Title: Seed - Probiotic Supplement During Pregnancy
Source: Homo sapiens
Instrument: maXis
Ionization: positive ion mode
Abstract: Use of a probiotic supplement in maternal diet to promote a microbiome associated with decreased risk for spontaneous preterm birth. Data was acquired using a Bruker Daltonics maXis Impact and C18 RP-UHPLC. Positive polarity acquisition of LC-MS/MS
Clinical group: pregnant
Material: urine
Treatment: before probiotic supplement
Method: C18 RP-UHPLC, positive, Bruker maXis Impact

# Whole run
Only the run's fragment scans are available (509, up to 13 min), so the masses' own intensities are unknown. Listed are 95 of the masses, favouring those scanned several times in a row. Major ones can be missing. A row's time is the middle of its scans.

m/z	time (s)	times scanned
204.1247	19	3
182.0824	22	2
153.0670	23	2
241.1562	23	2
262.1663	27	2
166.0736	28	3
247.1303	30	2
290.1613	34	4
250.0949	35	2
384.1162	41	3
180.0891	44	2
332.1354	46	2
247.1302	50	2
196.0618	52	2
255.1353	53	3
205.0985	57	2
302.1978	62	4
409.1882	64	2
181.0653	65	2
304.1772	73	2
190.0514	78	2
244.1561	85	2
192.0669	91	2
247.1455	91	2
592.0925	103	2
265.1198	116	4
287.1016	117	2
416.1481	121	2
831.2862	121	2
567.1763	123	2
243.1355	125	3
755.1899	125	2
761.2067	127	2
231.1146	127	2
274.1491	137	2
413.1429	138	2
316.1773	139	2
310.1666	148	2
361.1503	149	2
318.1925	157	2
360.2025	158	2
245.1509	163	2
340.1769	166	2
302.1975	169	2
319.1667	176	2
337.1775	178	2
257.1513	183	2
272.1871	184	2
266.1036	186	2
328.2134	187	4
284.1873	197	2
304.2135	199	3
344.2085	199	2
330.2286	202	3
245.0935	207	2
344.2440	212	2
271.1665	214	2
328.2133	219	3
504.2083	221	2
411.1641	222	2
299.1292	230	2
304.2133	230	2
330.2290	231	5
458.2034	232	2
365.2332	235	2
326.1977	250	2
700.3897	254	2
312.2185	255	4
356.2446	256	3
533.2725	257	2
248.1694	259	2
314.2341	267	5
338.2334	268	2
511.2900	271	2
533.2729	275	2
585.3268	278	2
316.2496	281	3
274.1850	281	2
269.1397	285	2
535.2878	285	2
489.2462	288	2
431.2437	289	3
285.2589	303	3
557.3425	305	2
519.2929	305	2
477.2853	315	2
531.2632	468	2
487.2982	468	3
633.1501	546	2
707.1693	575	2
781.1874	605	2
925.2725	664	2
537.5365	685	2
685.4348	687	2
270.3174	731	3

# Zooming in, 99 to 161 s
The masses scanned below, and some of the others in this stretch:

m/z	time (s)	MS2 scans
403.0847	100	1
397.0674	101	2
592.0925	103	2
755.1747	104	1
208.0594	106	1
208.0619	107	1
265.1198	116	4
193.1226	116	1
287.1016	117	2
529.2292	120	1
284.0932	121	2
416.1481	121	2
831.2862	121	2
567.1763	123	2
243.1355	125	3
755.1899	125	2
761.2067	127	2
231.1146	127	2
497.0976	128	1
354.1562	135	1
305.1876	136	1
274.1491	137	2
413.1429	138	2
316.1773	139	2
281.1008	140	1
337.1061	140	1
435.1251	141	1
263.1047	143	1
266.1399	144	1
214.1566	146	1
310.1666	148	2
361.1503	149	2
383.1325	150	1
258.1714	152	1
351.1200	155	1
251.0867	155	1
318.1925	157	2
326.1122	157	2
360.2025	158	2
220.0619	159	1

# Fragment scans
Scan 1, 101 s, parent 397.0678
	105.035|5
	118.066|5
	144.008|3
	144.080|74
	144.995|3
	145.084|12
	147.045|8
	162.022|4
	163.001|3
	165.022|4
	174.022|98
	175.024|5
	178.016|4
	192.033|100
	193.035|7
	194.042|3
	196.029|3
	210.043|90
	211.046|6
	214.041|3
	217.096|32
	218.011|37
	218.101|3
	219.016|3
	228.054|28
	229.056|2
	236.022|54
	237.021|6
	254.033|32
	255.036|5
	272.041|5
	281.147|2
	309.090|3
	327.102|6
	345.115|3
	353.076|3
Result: Formula: undetermined. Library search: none.

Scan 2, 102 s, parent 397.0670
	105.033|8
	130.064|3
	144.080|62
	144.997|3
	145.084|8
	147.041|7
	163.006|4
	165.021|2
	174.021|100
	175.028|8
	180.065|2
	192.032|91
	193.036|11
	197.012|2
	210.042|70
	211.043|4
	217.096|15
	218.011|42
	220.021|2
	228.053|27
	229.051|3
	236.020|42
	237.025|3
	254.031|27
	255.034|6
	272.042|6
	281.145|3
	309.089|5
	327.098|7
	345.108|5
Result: Formula: undetermined. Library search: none.

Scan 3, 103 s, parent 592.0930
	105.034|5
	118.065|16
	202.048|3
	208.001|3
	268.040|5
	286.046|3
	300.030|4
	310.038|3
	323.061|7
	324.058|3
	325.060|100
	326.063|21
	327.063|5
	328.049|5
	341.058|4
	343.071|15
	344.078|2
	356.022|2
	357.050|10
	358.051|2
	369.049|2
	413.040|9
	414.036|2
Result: Formula candidates: C29H22NO11S+ 0.16. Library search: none.

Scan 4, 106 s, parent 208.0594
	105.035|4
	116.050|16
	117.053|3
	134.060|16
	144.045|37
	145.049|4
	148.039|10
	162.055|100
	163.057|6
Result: Ion C10H10NO4+, likely [M+H]+ of C10H9NO4; structure open. Likely class: Indoles and derivatives.
Structure candidates for C10H9NO4 [M+H]+, most likely first:
- 2-(7-hydroxy-2-oxo-1,3-dihydroindol-3-yl)acetic acid, O=C(O)CC1C(=O)Nc2c(O)cccc21 (14%)
- 2-(6-hydroxy-2-oxo-1,3-dihydroindol-3-yl)acetic acid, O=C(O)CC1C(=O)Nc2cc(O)ccc21 (5%)
- 2-(5-hydroxy-2-oxo-1,3-dihydroindol-3-yl)acetic acid, O=C(O)CC1C(=O)Nc2ccc(O)cc21 (in silico) (3%)
- something else (78%)
Fragment ions:
- 162.055: C9H8NO2+ (loss of CH2O2)
- 148.039: C8H6NO2+ (loss of C2H4O2)
- 144.045: C9H6NO+ (loss of CH2O2 + H2O)
- 134.060: C8H8NO+ (loss of C2H2O3)
- 116.050: C8H6N+ (loss of C2H4O4)
- 105.035: C7H5O+ (loss of C3H5NO3)

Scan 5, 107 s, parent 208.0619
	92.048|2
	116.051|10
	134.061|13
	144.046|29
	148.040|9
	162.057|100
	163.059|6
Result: Ion C10H10NO4+, likely [M+H]+ of C10H9NO4; structure open. Likely class: Indoles and derivatives.
Structure candidates for C10H9NO4 [M+H]+, most likely first:
- 2-(7-hydroxy-2-oxo-1,3-dihydroindol-3-yl)acetic acid, O=C(O)CC1C(=O)Nc2c(O)cccc21 (14%)
- 2-(6-hydroxy-2-oxo-1,3-dihydroindol-3-yl)acetic acid, O=C(O)CC1C(=O)Nc2cc(O)ccc21 (5%)
- 2-(5-hydroxy-2-oxo-1,3-dihydroindol-3-yl)acetic acid, O=C(O)CC1C(=O)Nc2ccc(O)cc21 (in silico) (3%)
- something else (78%)
Fragment ions:
- 162.057: C9H8NO2+ (loss of CH2O2)
- 148.040: C8H6NO2+ (loss of C2H4O2)
- 144.046: C9H6NO+ (loss of CH2O2 + H2O)
- 134.061: C8H8NO+ (loss of C2H2O3)
- 116.051: C8H6N+ (loss of C2H4O4)

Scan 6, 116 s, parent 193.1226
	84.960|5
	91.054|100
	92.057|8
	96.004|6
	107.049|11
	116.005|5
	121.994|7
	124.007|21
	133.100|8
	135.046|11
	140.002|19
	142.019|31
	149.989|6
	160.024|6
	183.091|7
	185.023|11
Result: Ion C12H17O2+, likely [M+H]+ of C12H16O2; structure open. Likely class: Benzene and substituted derivatives.
Structure candidates for C12H16O2 [M+H]+, most likely first:
- Dimethylbenzylcarbinyl acetate, CC(=O)OC(C)(C)Cc1ccccc1 (17%)
- Benzyl isovalerate, CC(C)CC(=O)OCc1ccccc1 (10%)
- Isobutyl phenylacetate, CC(C)COC(=O)Cc1ccccc1 (5%)
- something else (68%)
Fragment ions:
- 107.049: C7H7O+ (loss of C5H10O)
- 91.054: C7H7+ (loss of C5H10O2)

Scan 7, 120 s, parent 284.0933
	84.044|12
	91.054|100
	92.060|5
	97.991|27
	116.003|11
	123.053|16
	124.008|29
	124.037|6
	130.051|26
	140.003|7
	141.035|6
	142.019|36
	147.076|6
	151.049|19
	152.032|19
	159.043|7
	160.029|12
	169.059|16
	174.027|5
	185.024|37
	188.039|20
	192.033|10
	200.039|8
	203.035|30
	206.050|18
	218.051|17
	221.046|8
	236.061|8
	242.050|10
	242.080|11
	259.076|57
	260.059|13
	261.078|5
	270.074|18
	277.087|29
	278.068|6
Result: Low-mass fragments fit 147.076 C5H11N2O3+, 130.051 C5H8NO3+, 91.054 C7H7+. Often a marker: 91.054 (benzyl or tropylium); isomers are possible. Formula: undetermined. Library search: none.

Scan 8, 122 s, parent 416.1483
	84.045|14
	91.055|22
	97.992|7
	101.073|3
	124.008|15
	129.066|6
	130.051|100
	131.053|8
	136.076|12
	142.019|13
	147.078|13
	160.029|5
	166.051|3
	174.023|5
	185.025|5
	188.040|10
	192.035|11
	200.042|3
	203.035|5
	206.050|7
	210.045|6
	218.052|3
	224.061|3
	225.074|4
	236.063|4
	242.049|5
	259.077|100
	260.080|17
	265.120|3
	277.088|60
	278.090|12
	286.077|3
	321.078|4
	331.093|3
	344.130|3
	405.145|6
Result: Low-mass fragments fit 130.051 C5H8NO3+, 91.055 C7H7+, 84.045 C4H6NO+. Often a marker: 91.055 (benzyl or tropylium); isomers are possible. Formula: undetermined. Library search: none.

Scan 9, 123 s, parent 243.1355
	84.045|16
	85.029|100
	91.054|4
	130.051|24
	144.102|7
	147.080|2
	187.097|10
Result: The ion is C11H19N2O4+.
Structure candidates for C11H18N2O4 [M+H]+, most likely first:
- 5-amino-2-(hex-2-enoylamino)-5-oxopentanoic acid, CCCC=CC(=O)NC(CCC(N)=O)C(=O)O (in silico) (11%)
- something else (89%)
Fragment ions:
- 187.097: C9H15O4+ (loss of C2H4N2)
- 144.102: C7H14NO2+ (loss of C4H5NO2)
- 130.051: C5H8NO3+ (loss of C6H11NO)
- 91.054: C7H7+ (loss of C4H12N2O4)
- 85.029: C4H5O2+ (loss of C7H14N2O2)
- 84.045: C4H6NO+ (loss of C7H13NO3)

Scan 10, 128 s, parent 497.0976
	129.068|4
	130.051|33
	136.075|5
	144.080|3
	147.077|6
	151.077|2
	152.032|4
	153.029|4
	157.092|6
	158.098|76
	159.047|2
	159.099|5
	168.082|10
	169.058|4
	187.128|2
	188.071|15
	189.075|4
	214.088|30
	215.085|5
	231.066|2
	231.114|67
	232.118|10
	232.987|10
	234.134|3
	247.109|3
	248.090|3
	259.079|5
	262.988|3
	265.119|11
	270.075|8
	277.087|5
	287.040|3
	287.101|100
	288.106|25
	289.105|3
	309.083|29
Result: Low-mass fragments fit 158.098 C11H12N+, 130.051 C5H8NO3+. Formula: undetermined. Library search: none.

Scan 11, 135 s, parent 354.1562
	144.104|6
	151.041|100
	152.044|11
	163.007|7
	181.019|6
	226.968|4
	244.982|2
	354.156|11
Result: The ion is C17H24NO7+. A better scan would help confirm this.
Fragment ions:
- 354.156: C17H24NO7+ precursor
- 151.041: C8H7O3+
- 144.104: C7H14NO2+

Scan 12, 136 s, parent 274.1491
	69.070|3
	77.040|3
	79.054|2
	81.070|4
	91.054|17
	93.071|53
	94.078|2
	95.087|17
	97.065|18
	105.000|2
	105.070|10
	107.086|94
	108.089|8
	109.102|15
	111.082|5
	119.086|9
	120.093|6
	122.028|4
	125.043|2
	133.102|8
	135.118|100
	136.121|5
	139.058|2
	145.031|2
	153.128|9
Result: The ion is C13H24NO3S+.
Fragment ions:
- 153.128: C10H17O+ (loss of C3H7NO2S)
- 135.118: C10H15+ (loss of C3H9NO3S)
- 133.102: C10H13+
- 119.086: C9H11+
- 111.082: C7H11O+ (loss of C6H13NO2S)
- 109.102: C8H13+ (loss of C5H11NO3S)
- 107.086: C8H11+ (loss of C5H13NO3S)
- 105.070: C8H9+
- 97.065: C6H9O+ (loss of C7H15NO2S)
- 95.087: C7H11+ (loss of C6H13NO3S)
- 93.071: C7H9+ (loss of C6H15NO3S)
- 91.054: C7H7+

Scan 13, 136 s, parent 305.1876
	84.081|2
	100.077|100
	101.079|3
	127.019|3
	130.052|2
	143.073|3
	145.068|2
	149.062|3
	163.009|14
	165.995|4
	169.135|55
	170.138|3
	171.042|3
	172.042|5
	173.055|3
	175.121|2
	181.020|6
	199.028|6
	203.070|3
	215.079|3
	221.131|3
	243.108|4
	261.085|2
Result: Best ion formula, uncertain: C17H25N2O3+.
Fragment ions:
- 169.135: C9H17N2O+ (loss of C8H8O2)
- 100.077: C5H10NO+

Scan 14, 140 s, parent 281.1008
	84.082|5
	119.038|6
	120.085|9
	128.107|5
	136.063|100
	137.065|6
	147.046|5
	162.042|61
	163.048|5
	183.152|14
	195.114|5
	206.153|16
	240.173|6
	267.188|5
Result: Ion C10H13N6O4+, likely [M+H]+ of C10H12N6O4; structure open.
Fragment ions:
- 162.042: C6H4N5O+ (loss of C4H9NO3)
- 84.082: C5H10N+ (loss of C5H3N5O4)

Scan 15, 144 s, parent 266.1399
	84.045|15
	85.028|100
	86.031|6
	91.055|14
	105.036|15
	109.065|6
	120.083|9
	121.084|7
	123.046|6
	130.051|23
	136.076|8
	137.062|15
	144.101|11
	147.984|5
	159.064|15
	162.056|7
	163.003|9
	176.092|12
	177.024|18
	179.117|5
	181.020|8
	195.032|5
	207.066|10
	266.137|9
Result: The ion is C14H20NO4+.
Fragment ions:
- 207.066: C11H11O4+ (loss of C3H9N)
- 176.092: C7H14NO4+ (loss of C7H6)
- 162.056: C9H8NO2+ (loss of C5H12O2)
- 136.076: C8H10NO+ (loss of C6H10O3)
- 130.051: C5H8NO3+ (loss of C9H12O)
- 109.065: C7H9O+ (loss of C7H11NO3)
- 91.055: C7H7+ (loss of C7H13NO4)
- 85.028: C4H5O2+ (loss of C10H15NO2)
- 84.045: C4H6NO+ (loss of C10H14O3)

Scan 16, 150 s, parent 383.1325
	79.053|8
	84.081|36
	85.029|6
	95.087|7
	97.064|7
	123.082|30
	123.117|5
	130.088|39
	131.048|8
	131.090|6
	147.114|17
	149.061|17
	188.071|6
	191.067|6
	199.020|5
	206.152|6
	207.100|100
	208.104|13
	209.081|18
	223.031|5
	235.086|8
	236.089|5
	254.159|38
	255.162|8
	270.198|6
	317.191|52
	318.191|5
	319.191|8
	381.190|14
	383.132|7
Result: Losses from the precursor: C6H8O6 to 207.100. Low-mass fragments fit 130.088 C6H12NO2+, 123.082 C8H11O+, 95.087 C7H11+, 85.029 C4H5O2+, 84.081 C5H10N+. Often a marker: 84.081 (lysine or pipecolate immonium); isomers are possible. Formula: undetermined. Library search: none.

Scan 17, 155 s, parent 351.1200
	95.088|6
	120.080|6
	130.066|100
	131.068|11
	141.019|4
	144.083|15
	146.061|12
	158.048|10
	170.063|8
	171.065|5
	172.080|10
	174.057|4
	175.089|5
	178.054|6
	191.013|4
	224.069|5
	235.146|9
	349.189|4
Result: Ion C16H19N2O7+, likely [M+H]+ of C16H18N2O7; structure open.
Fragment ions:
- 235.146: C13H19N2O2+ (loss of C3O5)
- 171.065: C8H11O4+ (loss of C8H8N2O3)
- 146.061: C9H8NO+
- 144.083: C10H10N+
- 141.019: C6H5O4+
- 130.066: C9H8N+
- 120.080: C8H10N+

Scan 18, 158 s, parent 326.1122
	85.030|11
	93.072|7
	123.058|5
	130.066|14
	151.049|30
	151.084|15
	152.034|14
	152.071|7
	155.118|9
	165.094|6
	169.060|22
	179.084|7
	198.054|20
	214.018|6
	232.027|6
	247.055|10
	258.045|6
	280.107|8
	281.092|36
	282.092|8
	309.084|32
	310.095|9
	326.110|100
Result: Losses from the precursor: NH3 to 309.084, CH3NO to 281.092, CH2O2 to 280.107. Low-mass fragments fit 130.066 C9H8N+, 93.072 C7H9+, 85.030 C4H5O2+. Often a marker: 130.066 (indole methylene); isomers are possible. Formula candidates: C15H17N3NaO4+ 0.35. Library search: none.

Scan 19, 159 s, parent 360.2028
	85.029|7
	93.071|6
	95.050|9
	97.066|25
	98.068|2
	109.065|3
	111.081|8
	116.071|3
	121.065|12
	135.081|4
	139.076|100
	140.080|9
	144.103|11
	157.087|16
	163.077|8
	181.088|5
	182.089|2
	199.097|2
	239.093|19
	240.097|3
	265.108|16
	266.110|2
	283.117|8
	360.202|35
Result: Ion C17H30NO7+, likely [M+H]+ of C17H29NO7; structure open. Likely class: Fatty Acyls.
Fragment ions:
- 360.202: C17H30NO7+ precursor
- 283.117: C14H19O6+
- 265.108: C14H17O5+
- 181.088: C10H13O3+ (loss of C7H17NO4)
- 163.077: C10H11O2+
- 157.087: C8H13O3+
- 144.103: C7H14NO2+
- 139.076: C8H11O2+
- 135.081: C9H11O+
- 121.065: C8H9O+
- 111.081: C7H11O+
- 97.066: C6H9O+
- 95.050: C6H7O+
- 93.071: C7H9+
- 85.029: C4H5O2+

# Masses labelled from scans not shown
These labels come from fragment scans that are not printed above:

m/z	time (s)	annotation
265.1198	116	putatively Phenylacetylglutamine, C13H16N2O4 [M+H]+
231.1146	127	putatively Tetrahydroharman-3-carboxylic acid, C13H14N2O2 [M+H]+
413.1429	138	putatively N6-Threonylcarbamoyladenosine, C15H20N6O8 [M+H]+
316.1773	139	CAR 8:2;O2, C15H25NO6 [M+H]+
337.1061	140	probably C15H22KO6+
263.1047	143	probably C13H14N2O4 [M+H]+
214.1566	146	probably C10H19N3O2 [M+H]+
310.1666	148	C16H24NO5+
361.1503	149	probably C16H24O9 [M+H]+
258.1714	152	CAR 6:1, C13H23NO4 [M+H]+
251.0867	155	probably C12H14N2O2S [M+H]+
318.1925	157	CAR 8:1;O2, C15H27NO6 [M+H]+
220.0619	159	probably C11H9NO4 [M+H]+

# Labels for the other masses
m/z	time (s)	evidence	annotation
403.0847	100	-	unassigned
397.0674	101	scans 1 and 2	unassigned
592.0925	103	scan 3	unassigned
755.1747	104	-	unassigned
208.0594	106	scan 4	probably C10H9NO4 [M+H]+
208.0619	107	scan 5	probably C10H9NO4 [M+H]+
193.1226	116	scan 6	probably C12H16O2 [M+H]+
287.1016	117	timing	probably [M+Na]+ of the molecule that gives 265.1198 (putatively Phenylacetylglutamine)
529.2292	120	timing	probably [2M+H]+ of the molecule that gives 265.1198 (putatively Phenylacetylglutamine)
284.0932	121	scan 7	unassigned
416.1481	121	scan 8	unassigned
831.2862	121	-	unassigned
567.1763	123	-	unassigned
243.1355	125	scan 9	C11H19N2O4+
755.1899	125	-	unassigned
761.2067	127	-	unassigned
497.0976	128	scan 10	unassigned
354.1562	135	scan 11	probably C17H24NO7+
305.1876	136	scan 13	tentatively C17H25N2O3+
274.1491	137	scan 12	C13H24NO3S+
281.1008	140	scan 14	probably C10H12N6O4 [M+H]+
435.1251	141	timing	probably [M+Na]+ of the molecule that gives 413.1429 (putatively N6-Threonylcarbamoyladenosine)
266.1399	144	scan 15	C14H20NO4+
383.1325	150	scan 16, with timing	probably [M+Na]+ of the molecule that gives 361.1503 (C16H24O9)
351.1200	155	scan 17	probably C16H18N2O7 [M+H]+
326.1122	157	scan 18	unassigned
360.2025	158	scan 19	probably C17H29NO7 [M+H]+

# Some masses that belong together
- At 116 s, 3 masses probably come from one molecule, putatively Phenylacetylglutamine (C13H16N2O4): 265.1198 [M+H]+, 287.1016 [M+Na]+ and 529.2292 [2M+H]+.
- At 138 s, 2 masses probably come from one molecule, putatively N6-Threonylcarbamoyladenosine (C15H20N6O8): 413.1429 [M+H]+ and 435.1251 [M+Na]+.
- At 149 s, 2 masses probably come from one molecule, C16H24O9: 361.1503 [M+H]+ and 383.1325 [M+Na]+.